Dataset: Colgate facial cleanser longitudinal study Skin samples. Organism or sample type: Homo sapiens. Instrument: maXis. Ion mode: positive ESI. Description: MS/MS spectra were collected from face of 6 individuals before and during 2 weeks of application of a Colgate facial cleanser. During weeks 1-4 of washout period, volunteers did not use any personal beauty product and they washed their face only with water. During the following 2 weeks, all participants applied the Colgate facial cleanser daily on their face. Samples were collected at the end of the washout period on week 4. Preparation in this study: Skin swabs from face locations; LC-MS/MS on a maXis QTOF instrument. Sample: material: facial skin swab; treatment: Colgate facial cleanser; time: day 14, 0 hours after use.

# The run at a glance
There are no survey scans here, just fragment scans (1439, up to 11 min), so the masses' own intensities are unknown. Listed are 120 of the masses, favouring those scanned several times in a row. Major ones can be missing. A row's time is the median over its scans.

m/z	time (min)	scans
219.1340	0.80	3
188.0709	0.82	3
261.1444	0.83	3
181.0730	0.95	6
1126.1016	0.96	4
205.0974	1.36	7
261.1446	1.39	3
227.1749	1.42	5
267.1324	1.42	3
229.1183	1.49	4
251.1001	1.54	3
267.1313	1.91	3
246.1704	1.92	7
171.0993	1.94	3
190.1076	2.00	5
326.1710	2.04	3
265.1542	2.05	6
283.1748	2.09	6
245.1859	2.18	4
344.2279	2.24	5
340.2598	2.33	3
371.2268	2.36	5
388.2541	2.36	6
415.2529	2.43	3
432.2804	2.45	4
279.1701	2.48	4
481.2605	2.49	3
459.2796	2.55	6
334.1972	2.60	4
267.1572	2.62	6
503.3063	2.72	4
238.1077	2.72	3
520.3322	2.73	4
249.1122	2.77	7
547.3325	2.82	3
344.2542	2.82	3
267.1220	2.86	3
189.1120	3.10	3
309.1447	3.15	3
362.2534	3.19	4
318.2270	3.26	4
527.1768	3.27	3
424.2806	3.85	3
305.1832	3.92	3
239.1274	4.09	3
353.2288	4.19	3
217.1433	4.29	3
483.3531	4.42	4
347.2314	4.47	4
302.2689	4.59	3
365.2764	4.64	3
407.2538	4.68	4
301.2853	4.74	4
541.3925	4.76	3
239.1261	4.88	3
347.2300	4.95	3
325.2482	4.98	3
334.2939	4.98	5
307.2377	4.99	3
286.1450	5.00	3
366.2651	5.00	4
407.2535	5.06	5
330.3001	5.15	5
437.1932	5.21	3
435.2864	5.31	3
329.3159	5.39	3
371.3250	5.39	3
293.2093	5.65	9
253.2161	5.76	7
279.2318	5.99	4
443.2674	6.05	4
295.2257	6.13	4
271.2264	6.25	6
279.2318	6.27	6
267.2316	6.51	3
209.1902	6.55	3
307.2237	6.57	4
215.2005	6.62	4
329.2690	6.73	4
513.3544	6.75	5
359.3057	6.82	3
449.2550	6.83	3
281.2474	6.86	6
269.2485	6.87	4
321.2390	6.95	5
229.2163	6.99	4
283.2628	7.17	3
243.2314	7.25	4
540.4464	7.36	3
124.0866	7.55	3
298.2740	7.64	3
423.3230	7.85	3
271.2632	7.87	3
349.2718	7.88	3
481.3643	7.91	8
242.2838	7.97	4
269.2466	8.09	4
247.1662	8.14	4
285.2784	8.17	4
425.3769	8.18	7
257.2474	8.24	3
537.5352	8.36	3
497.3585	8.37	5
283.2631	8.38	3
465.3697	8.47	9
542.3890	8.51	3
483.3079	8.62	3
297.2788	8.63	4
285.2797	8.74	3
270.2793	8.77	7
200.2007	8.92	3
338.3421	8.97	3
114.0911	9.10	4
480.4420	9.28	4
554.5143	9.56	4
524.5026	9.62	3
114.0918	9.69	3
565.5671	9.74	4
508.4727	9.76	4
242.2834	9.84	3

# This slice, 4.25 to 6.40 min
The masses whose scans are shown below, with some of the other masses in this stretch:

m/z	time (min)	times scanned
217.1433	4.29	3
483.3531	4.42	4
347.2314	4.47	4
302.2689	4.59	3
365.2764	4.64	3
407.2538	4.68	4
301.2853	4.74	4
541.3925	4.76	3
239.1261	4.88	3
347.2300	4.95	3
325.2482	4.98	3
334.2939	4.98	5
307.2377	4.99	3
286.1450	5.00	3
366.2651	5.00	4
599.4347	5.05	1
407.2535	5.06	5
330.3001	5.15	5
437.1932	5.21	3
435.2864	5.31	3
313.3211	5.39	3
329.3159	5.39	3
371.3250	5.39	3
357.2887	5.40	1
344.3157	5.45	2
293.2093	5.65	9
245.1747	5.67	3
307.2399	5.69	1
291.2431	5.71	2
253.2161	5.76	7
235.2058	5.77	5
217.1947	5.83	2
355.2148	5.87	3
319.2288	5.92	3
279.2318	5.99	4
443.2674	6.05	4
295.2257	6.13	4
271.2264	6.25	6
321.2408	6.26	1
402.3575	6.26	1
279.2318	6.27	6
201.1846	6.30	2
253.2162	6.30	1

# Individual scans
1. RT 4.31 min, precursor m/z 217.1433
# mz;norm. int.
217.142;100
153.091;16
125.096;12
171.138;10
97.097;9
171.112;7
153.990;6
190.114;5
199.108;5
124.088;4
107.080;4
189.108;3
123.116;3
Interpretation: Likely formula C11H20O4 ([M+H]+, ion C11H21O4+). Confidence 0.92.
Peak formulas, by exact mass:
123.116 = C9H15+
125.096 = C8H13O+
153.091 = C9H13O2+
171.138 = C10H19O2+
217.142 = C11H21O4+ precursor
Ranked candidates for C11H20O4 [M+H]+:
azelaic acid monoethyl ester, CCOC(=O)CCCCCCCC(=O)O 36%
Dimethyl azelate, COC(=O)CCCCCCCC(=O)OC 3%
none of these 61%

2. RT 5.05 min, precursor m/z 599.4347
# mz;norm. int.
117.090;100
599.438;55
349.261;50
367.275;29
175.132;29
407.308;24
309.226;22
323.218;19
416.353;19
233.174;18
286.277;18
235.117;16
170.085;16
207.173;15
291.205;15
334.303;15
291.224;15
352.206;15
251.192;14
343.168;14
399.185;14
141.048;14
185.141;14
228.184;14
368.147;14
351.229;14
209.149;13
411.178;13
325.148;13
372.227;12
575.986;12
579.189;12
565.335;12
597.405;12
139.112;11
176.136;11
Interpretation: The ion is C30H63O11+. A better scan would help confirm this.

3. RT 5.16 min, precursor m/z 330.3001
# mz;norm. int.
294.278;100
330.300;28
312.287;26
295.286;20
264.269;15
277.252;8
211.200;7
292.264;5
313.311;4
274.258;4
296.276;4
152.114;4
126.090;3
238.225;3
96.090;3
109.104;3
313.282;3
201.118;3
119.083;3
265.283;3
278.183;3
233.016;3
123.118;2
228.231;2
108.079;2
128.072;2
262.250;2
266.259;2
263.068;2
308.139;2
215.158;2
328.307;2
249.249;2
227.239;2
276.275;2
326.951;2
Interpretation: Likely formula C19H39NO3 ([M+H]+, ion C19H40NO3+). Confidence 0.92.
Peak formulas, by exact mass:
264.269 = C18H34N+
277.252 = C19H33O+
294.278 = C19H36NO+
312.287 = C19H38NO2+
330.300 = C19H40NO3+ precursor

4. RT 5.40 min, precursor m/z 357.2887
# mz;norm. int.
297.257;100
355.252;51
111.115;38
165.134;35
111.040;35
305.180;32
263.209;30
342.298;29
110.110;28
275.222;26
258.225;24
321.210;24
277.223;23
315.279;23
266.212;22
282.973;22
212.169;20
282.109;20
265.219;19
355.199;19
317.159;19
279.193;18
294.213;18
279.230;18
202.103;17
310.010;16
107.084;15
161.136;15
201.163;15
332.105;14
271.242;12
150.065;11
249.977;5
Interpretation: Neutral losses: C2H2O to 315.279. By mass alone: 111.115 C8H15+.

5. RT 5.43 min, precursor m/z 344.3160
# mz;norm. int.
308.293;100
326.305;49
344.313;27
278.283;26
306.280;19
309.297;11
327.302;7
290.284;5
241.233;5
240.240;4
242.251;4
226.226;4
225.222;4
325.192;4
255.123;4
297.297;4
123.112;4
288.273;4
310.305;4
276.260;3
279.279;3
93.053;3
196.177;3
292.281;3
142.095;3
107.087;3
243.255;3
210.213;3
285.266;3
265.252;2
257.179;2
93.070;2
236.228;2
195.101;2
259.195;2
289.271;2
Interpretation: Likely formula C20H41NO3 ([M+H]+, ion C20H42NO3+). Confidence 0.94.
Peak formulas, by exact mass:
278.283 = C19H36N+
290.284 = C20H36N+
308.293 = C20H38NO+
326.305 = C20H40NO2+
344.313 = C20H42NO3+ precursor

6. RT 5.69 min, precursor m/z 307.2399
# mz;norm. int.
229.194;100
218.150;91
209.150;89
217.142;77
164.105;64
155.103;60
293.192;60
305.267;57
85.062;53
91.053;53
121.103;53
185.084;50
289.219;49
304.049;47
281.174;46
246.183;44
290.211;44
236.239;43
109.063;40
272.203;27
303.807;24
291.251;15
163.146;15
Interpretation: Neutral losses: H2O + NH3 to 272.203, C6H6 to 229.194.

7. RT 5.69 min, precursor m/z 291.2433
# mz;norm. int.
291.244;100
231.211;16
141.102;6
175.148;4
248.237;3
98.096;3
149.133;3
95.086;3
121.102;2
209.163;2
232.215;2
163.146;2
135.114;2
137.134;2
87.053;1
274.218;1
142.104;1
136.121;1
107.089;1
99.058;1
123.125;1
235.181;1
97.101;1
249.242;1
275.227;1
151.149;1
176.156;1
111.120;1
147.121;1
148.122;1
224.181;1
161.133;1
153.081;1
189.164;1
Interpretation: Likely formula C18H30N2O ([M+H]+, ion C18H31N2O+). Confidence 0.83.
Peak formulas, by exact mass:
95.086 = C7H11+
97.101 = C7H13+
98.096 = C6H12N+
121.102 = C9H13+
141.102 = C7H13N2O+
149.133 = C11H17+
151.149 = C11H19+
175.148 = C13H19+
209.163 = C12H21N2O+
231.211 = C17H27+
235.181 = C14H23N2O+
248.237 = C17H30N+
274.218 = C18H28NO+
291.244 = C18H31N2O+ precursor

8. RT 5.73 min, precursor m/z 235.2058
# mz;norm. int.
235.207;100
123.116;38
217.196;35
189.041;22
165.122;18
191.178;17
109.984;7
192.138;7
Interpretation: The ion is C16H27O+. Confidence 0.94.
Peak formulas, by exact mass:
123.116 = C9H15+
191.178 = C14H23+
217.196 = C16H25+
235.207 = C16H27O+ precursor
Ranked candidates for C16H26O [M+H]+:
Bicyclohomofarnesal, C=C1CCC2C(C)(C)CCCC2(C)C1CC=O 16%
3-ethenyl-7,11-dimethyldodeca-6,10-dienal, C=CC(CC=O)CCC=C(C)CCC=C(C)C 9%
C=C(C)CC(C)(C=O)C1CCC2CC1C2(C)C 8%
none of these 67%

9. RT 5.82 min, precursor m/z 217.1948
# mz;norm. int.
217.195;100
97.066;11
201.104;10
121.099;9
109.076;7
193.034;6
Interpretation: Best ion formula, uncertain: C16H25+. This ion alone may not settle the call.

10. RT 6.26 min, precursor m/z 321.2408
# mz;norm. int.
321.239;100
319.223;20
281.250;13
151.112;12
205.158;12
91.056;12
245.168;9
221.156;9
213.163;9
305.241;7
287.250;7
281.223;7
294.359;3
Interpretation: The ion is C20H33O3+. A better scan would help confirm this.

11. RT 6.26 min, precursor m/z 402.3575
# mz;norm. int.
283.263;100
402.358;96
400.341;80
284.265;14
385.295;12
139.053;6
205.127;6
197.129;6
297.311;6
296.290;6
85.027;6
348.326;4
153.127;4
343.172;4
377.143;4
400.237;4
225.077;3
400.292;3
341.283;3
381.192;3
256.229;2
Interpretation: The ion is C23H48NO4+. A better scan would help confirm this.

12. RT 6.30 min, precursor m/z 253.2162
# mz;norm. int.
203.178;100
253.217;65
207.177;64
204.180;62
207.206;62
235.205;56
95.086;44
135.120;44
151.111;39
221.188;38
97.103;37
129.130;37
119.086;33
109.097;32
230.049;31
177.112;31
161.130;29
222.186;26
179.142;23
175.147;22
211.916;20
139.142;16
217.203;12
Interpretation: A weak lead: FA 15:2 methyl ester, C16H28O2, [M+H]+. Some main peaks are unassigned, so the spectrum may be mixed.

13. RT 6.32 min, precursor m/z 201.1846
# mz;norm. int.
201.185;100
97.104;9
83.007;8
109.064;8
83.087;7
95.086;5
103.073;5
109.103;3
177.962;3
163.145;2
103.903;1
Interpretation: Best ion formula, uncertain: C12H25O2+.

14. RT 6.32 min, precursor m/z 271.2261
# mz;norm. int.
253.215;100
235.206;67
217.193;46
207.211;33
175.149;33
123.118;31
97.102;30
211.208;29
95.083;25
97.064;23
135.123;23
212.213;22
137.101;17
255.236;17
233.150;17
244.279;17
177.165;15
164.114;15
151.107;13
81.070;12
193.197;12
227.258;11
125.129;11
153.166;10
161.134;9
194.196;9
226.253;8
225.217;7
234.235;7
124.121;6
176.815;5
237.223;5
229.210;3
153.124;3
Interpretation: The ion is C16H31O3+. Confidence 0.98.
Peak formulas, by exact mass:
81.070 = C6H9+
97.064 = C6H9O+
97.102 = C7H13+
123.118 = C9H15+
175.149 = C13H19+
177.165 = C13H21+
207.211 = C15H27+
217.193 = C16H25+
235.206 = C16H27O+
253.215 = C16H29O2+

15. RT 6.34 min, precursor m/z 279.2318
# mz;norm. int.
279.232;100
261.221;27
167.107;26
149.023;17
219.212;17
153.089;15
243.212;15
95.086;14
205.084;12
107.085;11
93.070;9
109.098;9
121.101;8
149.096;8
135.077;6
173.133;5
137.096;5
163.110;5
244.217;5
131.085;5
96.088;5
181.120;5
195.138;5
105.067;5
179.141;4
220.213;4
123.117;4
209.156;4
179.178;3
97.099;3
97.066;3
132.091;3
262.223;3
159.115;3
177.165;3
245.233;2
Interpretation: The ion is C18H31O2+. Confidence 1.00. Class: Fatty Acyls.
Peak formulas, by exact mass:
93.070 = C7H9+
95.086 = C7H11+
97.066 = C6H9O+
107.085 = C8H11+
121.101 = C9H13+
123.117 = C9H15+
131.085 = C10H11+
137.096 = C9H13O+
149.096 = C10H13O+
163.110 = C11H15O+
167.107 = C10H15O2+
177.165 = C13H21+
179.178 = C13H23+
195.138 = C12H19O2+
219.212 = C16H27+
243.212 = C18H27+
261.221 = C18H29O+
279.232 = C18H31O2+ precursor

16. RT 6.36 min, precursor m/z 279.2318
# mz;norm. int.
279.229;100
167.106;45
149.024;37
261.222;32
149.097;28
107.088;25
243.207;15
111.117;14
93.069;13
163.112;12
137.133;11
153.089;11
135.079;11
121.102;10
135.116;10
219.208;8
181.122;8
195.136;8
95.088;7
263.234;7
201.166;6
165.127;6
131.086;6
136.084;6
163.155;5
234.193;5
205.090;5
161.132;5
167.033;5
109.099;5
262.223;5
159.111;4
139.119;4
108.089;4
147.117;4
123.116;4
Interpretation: The ion is C18H31O2+. Confidence 1.00. Class: Fatty Acyls.
Peak formulas, by exact mass:
93.069 = C7H9+
111.117 = C8H15+
121.102 = C9H13+
123.116 = C9H15+
131.086 = C10H11+
135.116 = C10H15+
137.133 = C10H17+
147.117 = C11H15+
149.097 = C10H13O+
161.132 = C12H17+
163.112 = C11H15O+
165.127 = C11H17O+
167.106 = C10H15O2+
181.122 = C11H17O2+
195.136 = C12H19O2+
261.222 = C18H29O+
279.229 = C18H31O2+ precursor

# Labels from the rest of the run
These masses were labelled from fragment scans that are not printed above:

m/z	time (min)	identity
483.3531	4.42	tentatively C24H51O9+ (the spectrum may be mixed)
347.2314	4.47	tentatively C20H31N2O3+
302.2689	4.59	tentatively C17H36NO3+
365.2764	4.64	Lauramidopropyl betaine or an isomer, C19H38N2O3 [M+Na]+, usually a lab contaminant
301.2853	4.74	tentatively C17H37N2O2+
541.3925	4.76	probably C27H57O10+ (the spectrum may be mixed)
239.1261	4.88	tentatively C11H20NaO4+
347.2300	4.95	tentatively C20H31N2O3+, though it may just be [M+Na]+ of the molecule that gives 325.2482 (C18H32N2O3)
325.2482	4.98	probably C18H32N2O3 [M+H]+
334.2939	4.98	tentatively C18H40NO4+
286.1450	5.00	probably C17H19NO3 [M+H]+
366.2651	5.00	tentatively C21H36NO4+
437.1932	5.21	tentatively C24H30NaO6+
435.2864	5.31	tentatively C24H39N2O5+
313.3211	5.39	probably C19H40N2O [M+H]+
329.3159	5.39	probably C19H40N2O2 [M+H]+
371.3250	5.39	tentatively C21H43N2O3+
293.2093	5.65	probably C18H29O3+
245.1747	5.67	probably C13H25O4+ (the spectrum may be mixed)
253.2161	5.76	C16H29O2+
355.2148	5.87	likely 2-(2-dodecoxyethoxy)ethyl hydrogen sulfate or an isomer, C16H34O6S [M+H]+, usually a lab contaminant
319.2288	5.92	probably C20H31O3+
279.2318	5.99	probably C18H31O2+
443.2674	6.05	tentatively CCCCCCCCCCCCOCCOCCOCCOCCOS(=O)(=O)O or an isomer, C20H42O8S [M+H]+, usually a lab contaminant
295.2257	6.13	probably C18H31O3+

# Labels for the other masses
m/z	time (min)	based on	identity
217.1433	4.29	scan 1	probably C11H20O4 [M+H]+
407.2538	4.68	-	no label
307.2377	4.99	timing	probably [M+H-H2O]+ of the molecule that gives 325.2482 (C18H32N2O3)
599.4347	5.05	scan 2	probably C30H63O11+
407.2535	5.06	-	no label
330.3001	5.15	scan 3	probably C19H39NO3 [M+H]+
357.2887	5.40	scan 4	no label
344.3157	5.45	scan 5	probably C20H41NO3 [M+H]+
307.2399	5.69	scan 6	no label
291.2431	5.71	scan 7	probably C18H30N2O [M+H]+
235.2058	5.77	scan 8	C16H27O+
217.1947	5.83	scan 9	tentatively C16H25+
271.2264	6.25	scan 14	C16H31O3+
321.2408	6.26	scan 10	probably C20H33O3+
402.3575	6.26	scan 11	probably C23H48NO4+
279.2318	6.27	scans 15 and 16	C18H31O2+
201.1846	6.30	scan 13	tentatively C12H25O2+
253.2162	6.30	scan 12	tentatively FA 15:2 methyl ester, C16H28O2 [M+H]+ (the spectrum may be mixed)

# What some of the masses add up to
- At 4.98 min, 2 masses probably come from one molecule, C18H32N2O3: 325.2482 [M+H]+ and 307.2377 [M+H-H2O]+.